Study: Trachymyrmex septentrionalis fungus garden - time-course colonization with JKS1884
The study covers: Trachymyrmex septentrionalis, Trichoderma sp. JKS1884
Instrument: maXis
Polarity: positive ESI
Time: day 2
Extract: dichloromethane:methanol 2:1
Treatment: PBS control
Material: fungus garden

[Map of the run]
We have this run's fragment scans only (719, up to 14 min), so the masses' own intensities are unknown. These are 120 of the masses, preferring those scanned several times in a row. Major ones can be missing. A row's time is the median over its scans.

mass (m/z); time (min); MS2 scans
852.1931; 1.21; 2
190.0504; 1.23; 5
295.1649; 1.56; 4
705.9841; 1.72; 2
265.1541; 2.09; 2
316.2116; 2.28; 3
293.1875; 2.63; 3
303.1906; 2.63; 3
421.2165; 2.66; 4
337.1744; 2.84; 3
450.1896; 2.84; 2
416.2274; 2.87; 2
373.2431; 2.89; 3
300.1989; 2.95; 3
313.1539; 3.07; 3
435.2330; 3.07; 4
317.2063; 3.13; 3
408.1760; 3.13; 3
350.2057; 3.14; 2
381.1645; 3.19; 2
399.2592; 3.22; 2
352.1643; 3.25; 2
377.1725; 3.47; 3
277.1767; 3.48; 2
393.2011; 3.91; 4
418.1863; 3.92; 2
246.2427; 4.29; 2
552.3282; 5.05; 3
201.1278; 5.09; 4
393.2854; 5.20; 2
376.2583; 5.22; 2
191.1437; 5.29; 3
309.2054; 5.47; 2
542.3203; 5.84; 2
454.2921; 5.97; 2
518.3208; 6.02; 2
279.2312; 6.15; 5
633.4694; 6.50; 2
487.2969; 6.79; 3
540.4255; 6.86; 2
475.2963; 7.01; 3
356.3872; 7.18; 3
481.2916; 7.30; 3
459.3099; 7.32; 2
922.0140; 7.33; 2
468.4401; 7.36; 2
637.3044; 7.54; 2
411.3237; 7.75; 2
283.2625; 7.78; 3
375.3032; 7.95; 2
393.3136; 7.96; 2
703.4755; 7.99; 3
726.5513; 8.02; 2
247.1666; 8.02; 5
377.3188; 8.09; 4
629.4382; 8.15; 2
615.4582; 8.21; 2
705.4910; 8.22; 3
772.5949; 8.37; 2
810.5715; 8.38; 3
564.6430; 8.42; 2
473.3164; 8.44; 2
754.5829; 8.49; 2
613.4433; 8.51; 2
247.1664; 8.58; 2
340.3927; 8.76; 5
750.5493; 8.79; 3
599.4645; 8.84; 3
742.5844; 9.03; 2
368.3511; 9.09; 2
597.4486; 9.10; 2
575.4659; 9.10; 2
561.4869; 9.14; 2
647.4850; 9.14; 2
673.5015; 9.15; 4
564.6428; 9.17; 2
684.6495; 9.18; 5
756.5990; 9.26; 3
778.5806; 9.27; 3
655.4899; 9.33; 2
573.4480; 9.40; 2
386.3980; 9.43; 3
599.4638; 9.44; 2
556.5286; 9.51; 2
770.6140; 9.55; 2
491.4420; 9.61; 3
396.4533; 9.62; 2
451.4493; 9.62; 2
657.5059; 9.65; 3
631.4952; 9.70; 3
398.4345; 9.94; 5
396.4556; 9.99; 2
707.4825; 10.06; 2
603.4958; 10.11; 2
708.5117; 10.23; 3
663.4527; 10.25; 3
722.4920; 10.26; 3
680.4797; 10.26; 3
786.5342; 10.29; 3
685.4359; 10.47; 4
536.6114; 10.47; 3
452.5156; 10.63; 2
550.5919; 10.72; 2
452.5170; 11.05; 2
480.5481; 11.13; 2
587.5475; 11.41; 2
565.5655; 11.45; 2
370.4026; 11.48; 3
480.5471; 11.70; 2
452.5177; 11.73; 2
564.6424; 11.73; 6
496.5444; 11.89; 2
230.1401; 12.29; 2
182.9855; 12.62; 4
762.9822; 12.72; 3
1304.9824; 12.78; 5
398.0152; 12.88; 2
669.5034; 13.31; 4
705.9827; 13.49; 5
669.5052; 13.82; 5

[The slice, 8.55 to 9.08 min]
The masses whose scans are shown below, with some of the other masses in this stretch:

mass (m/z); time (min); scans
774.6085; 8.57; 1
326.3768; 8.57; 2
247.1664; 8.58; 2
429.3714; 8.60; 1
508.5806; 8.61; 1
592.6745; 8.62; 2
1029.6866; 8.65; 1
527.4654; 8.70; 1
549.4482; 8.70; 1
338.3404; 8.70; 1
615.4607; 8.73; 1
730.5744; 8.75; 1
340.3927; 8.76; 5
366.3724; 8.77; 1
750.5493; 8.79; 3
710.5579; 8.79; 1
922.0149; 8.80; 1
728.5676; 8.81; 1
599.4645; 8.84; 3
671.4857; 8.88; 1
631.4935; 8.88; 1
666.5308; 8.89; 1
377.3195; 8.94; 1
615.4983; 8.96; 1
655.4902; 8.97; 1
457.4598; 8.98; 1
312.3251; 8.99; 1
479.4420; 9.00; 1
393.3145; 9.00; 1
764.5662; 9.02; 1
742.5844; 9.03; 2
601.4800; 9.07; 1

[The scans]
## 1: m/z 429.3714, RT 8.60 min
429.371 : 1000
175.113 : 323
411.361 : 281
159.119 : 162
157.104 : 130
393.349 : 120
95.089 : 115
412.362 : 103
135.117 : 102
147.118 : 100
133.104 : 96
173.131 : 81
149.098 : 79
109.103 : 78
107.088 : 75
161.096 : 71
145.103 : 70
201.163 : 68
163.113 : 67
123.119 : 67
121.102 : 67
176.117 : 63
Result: Low-mass fragments fit 163.113 C11H15O+, 149.098 C10H13O+, 147.118 C11H15+, 145.103 C11H13+, 135.117 C10H15+, 121.102 C9H13+. No confident formula. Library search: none.

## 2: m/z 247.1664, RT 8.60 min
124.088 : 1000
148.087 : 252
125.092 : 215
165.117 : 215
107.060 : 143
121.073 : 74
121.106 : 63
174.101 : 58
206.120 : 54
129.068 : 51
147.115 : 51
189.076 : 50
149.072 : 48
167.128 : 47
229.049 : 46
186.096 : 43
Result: Ion formula C12H19N6+; adduct and structure open. This scan alone may not settle the call. (p = 0.97).
Peaks:
148.087: C8H10N3+ (loss of C4H9N3)
124.088: C6H10N3+

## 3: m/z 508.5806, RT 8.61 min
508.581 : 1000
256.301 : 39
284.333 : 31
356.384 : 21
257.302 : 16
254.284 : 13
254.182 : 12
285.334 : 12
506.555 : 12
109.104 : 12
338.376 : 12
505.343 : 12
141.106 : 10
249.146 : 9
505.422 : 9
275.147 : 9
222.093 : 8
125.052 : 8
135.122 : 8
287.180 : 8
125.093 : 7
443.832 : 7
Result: Ion formula probably C35H74N+.

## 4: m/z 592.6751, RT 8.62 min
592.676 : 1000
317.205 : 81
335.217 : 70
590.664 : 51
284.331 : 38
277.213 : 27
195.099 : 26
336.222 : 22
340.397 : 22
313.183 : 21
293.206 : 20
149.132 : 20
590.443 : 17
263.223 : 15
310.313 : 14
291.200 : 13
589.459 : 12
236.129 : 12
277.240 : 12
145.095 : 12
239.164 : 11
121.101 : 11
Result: Ion formula C41H86N+; adduct and structure open. This scan alone may not settle the call.

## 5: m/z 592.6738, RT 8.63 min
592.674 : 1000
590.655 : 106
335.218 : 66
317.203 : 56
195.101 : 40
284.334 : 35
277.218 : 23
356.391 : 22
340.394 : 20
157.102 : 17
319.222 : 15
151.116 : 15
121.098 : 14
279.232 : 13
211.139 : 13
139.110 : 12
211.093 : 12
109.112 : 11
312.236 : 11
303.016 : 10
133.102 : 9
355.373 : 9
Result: Ion formula C41H86N+; adduct and structure open. This scan alone may not settle the call.

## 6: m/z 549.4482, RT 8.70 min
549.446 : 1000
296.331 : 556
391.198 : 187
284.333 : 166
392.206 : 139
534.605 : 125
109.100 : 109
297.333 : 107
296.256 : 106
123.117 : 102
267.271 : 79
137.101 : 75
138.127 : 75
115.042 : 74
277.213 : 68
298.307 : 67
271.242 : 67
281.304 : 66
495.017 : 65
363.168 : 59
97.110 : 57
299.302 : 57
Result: Low-mass fragments fit 123.117 C9H15+. No confident formula. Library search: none.

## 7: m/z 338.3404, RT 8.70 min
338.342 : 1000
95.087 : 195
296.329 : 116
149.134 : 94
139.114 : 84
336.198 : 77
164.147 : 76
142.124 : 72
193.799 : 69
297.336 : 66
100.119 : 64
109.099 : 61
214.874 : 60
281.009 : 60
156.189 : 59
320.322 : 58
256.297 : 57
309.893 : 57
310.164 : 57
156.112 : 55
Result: Ion formula probably C22H44NO+.

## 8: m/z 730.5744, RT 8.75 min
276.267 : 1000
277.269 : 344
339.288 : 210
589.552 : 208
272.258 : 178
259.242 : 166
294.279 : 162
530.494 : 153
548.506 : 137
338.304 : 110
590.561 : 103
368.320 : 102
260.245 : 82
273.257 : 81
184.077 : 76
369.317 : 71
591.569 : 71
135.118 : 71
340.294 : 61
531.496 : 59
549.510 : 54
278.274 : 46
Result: Ion formula C41H81NO7P+; adduct and structure open. This scan alone may not settle the call.

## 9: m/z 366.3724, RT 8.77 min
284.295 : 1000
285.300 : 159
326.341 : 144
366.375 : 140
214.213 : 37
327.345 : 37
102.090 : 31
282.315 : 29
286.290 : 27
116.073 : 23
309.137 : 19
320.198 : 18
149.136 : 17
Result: [M+H]+ of C24H47NO; probably N-cyclohexyloctadecanamide, CCCCCCCCCCCCCCCCCC(=O)NC1CCCCC1 or a near isomer. This scan alone may not settle the call. (p = 0.73).
Peaks:
366.375: C24H48NO+ precursor
284.295: C18H38NO+ (loss of C6H10)

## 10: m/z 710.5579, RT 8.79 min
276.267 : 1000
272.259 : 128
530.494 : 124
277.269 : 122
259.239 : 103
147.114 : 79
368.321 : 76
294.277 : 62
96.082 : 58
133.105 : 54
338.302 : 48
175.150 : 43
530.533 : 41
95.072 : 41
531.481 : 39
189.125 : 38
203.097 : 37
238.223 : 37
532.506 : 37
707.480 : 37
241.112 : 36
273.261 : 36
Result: Ion formula C41H76NO8+; adduct and structure open. This scan alone may not settle the call.

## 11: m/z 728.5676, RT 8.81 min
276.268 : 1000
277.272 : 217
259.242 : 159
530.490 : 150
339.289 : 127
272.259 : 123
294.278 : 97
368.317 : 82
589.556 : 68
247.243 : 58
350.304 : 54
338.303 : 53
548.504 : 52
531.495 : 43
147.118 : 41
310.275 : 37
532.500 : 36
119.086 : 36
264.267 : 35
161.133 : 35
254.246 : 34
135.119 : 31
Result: Ion formula C41H78NO9+; adduct and structure open. This scan alone may not settle the call.

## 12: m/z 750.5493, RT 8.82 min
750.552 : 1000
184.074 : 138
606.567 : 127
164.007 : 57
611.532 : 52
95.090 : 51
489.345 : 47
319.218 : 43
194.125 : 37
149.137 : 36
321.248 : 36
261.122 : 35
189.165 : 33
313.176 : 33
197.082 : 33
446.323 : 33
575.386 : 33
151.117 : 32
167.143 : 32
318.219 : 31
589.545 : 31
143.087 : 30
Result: Low-mass fragments fit 143.087 C11H11+. No confident formula. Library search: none.

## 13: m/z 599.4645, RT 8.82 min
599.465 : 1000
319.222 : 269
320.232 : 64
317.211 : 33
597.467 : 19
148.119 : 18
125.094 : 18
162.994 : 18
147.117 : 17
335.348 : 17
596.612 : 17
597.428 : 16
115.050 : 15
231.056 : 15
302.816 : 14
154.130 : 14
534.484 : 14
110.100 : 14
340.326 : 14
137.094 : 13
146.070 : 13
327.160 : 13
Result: Ion formula probably C36H64NaO5+. This scan alone may not settle the call.

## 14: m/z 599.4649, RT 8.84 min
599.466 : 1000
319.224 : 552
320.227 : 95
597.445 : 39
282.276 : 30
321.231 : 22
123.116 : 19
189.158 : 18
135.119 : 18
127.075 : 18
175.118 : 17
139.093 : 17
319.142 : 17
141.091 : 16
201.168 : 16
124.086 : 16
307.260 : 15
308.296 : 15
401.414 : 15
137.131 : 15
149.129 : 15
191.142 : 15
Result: C36H64NaO5+; most likely C36H64O5 as [M+Na]+. No structure assigned. (p = 0.72).
Peaks:
599.466: C36H64NaO5+ precursor
319.224: C18H32NaO3+

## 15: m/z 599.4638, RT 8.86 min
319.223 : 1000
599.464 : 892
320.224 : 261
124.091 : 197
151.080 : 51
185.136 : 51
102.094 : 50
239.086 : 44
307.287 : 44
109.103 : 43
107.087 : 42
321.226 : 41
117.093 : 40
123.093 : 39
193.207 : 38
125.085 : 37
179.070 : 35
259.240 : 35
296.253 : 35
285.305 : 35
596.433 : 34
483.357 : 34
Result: Ion formula probably C36H64NaO5+. This scan alone may not settle the call.

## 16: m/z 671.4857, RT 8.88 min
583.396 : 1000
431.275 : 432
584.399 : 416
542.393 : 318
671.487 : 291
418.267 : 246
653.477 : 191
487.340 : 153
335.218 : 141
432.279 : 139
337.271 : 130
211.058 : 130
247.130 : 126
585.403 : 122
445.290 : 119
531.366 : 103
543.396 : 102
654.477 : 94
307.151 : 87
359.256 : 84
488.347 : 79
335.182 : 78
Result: Ion formula probably C39H68NaO7+.
Peaks:
671.487: C39H68NaO7+ precursor
653.477: C39H66NaO6+ (loss of H2O)
583.396: C34H56NaO6+ (loss of C5H12O)
542.393: C32H55NaO5+•
531.366: C30H52NaO6+
487.340: C28H48NaO5+
359.256: C21H36NaO3+
337.271: C19H38NaO3+
247.130: C13H20NaO3+
211.058: C8H12NaO5+

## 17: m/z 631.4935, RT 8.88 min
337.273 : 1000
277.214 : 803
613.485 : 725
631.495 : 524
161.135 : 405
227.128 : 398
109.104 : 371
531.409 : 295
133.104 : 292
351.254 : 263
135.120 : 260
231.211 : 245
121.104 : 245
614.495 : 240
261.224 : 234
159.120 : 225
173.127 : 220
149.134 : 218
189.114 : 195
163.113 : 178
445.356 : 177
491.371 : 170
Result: Ion formula probably C39H67O6+.

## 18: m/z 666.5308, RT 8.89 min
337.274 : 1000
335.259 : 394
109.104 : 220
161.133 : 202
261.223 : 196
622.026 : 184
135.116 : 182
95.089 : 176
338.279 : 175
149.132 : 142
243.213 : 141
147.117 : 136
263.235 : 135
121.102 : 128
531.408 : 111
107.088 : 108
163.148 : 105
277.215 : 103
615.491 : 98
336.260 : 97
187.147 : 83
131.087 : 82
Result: Ion formula probably C39H72NO7+. (p = 0.86).
Peaks:
337.274: C21H37O3+
335.259: C21H35O3+
261.223: C18H29O+
243.213: C18H27+
161.133: C12H17+
147.117: C11H15+
135.116: C10H15+
131.087: C10H11+
121.102: C9H13+
Structure candidates for C39H68O7 [M+NH4]+, most likely first:
Uvaricin, CCCCCCCCCCC(OC(C)=O)C1CCC(C2CCC(C(O)CCCCCCCCCCCCC3=CC(C)OC3=O)O2)O1 0.07
not listed 0.93

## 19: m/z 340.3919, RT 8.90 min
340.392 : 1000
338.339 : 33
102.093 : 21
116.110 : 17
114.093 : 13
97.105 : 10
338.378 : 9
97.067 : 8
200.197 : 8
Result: Low-mass fragments fit 114.093 C6H12NO+, 102.093 C5H12NO+. No confident formula. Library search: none.

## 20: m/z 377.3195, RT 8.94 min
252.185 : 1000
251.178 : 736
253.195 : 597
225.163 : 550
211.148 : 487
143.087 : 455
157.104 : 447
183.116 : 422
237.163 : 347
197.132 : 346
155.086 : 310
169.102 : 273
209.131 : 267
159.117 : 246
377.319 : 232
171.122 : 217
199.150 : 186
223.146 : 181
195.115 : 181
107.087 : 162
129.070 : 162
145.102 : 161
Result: Low-mass fragments fit 169.102 C13H13+, 159.117 C12H15+, 155.086 C12H11+, 145.102 C11H13+, 143.087 C11H11+, 129.070 C10H9+. No confident formula. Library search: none.

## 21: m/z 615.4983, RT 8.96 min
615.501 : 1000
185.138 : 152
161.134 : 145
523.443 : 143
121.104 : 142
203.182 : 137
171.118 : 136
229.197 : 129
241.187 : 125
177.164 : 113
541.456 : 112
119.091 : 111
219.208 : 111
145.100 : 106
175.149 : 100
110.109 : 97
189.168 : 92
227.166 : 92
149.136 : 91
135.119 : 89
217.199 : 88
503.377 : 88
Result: Ion formula probably C39H67O5+.

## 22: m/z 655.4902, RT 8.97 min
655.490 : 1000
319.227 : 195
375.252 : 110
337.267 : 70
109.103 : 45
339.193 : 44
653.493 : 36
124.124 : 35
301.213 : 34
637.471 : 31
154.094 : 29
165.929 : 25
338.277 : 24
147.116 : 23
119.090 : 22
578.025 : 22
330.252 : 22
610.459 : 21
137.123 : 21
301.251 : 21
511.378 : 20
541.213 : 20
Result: Ion formula probably C39H68NaO6+.

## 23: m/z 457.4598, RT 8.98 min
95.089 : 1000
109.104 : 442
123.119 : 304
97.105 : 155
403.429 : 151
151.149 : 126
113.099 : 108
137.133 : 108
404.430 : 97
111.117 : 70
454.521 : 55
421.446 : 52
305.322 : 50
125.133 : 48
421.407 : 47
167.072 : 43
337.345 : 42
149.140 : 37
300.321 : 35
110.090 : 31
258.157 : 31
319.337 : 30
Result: C29H61O3+; most likely C29H60O3 as [M+H]+. No structure assigned. Some main peaks are unassigned, so the spectrum may be mixed.

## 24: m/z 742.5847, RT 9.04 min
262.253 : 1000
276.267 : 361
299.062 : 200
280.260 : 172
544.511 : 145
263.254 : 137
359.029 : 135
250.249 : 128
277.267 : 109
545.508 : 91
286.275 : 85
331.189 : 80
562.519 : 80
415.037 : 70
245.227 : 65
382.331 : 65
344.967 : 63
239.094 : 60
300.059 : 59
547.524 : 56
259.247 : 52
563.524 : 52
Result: C42H80NO9+; most likely C42H79NO9 as [M+H]+. No structure assigned.

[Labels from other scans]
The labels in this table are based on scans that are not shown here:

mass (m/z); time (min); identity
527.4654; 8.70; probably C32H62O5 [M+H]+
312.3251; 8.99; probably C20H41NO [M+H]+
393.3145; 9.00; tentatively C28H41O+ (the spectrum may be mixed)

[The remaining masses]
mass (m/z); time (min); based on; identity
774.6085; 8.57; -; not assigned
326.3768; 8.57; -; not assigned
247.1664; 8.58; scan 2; probably C12H19N6+
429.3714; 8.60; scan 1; not assigned
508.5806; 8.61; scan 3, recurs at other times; tentatively C35H74N+ (perhaps background, or a peak's tail)
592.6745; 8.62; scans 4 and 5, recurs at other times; probably C41H86N+ (perhaps background, or a peak's tail)
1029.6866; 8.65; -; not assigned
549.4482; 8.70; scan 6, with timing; probably [M+Na]+ of the molecule that gives 527.4654 (C32H62O5)
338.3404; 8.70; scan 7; tentatively C22H44NO+
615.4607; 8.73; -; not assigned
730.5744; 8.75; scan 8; probably C41H81NO7P+
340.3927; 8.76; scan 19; not assigned
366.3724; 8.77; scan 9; likely N-cyclohexyloctadecanamide or an isomer, C24H47NO [M+H]+, usually a lab contaminant
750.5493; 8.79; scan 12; not assigned
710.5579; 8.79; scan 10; probably C41H76NO8+
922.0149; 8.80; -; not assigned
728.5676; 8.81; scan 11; probably C41H78NO9+
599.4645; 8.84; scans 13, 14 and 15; probably C36H64O5 [M+Na]+
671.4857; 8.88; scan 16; tentatively C39H68NaO7+
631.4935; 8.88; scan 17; tentatively C39H67O6+
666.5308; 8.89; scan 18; tentatively C39H72NO7+
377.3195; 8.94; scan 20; not assigned
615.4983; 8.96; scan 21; tentatively C39H67O5+
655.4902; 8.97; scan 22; tentatively C39H68NaO6+
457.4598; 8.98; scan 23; probably C29H60O3 [M+H]+ (the spectrum may be mixed)
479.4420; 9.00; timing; probably [M+Na]+ of the molecule that gives 457.4598 (C29H60O3)
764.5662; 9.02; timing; probably [M+Na]+ of the molecule that gives 742.5844 (C42H79NO9)
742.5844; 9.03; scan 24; probably C42H79NO9 [M+H]+
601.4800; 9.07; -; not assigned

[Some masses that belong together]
- At 8.70 min, 2 masses probably come from one molecule, C32H62O5: 527.4654 [M+H]+ and 549.4482 [M+Na]+.
- At 8.98 min, 2 masses probably come from one molecule, C29H60O3: 457.4598 [M+H]+ and 479.4420 [M+Na]+.
- At 9.03 min, 2 masses probably come from one molecule, C42H79NO9: 742.5844 [M+H]+ and 764.5662 [M+Na]+.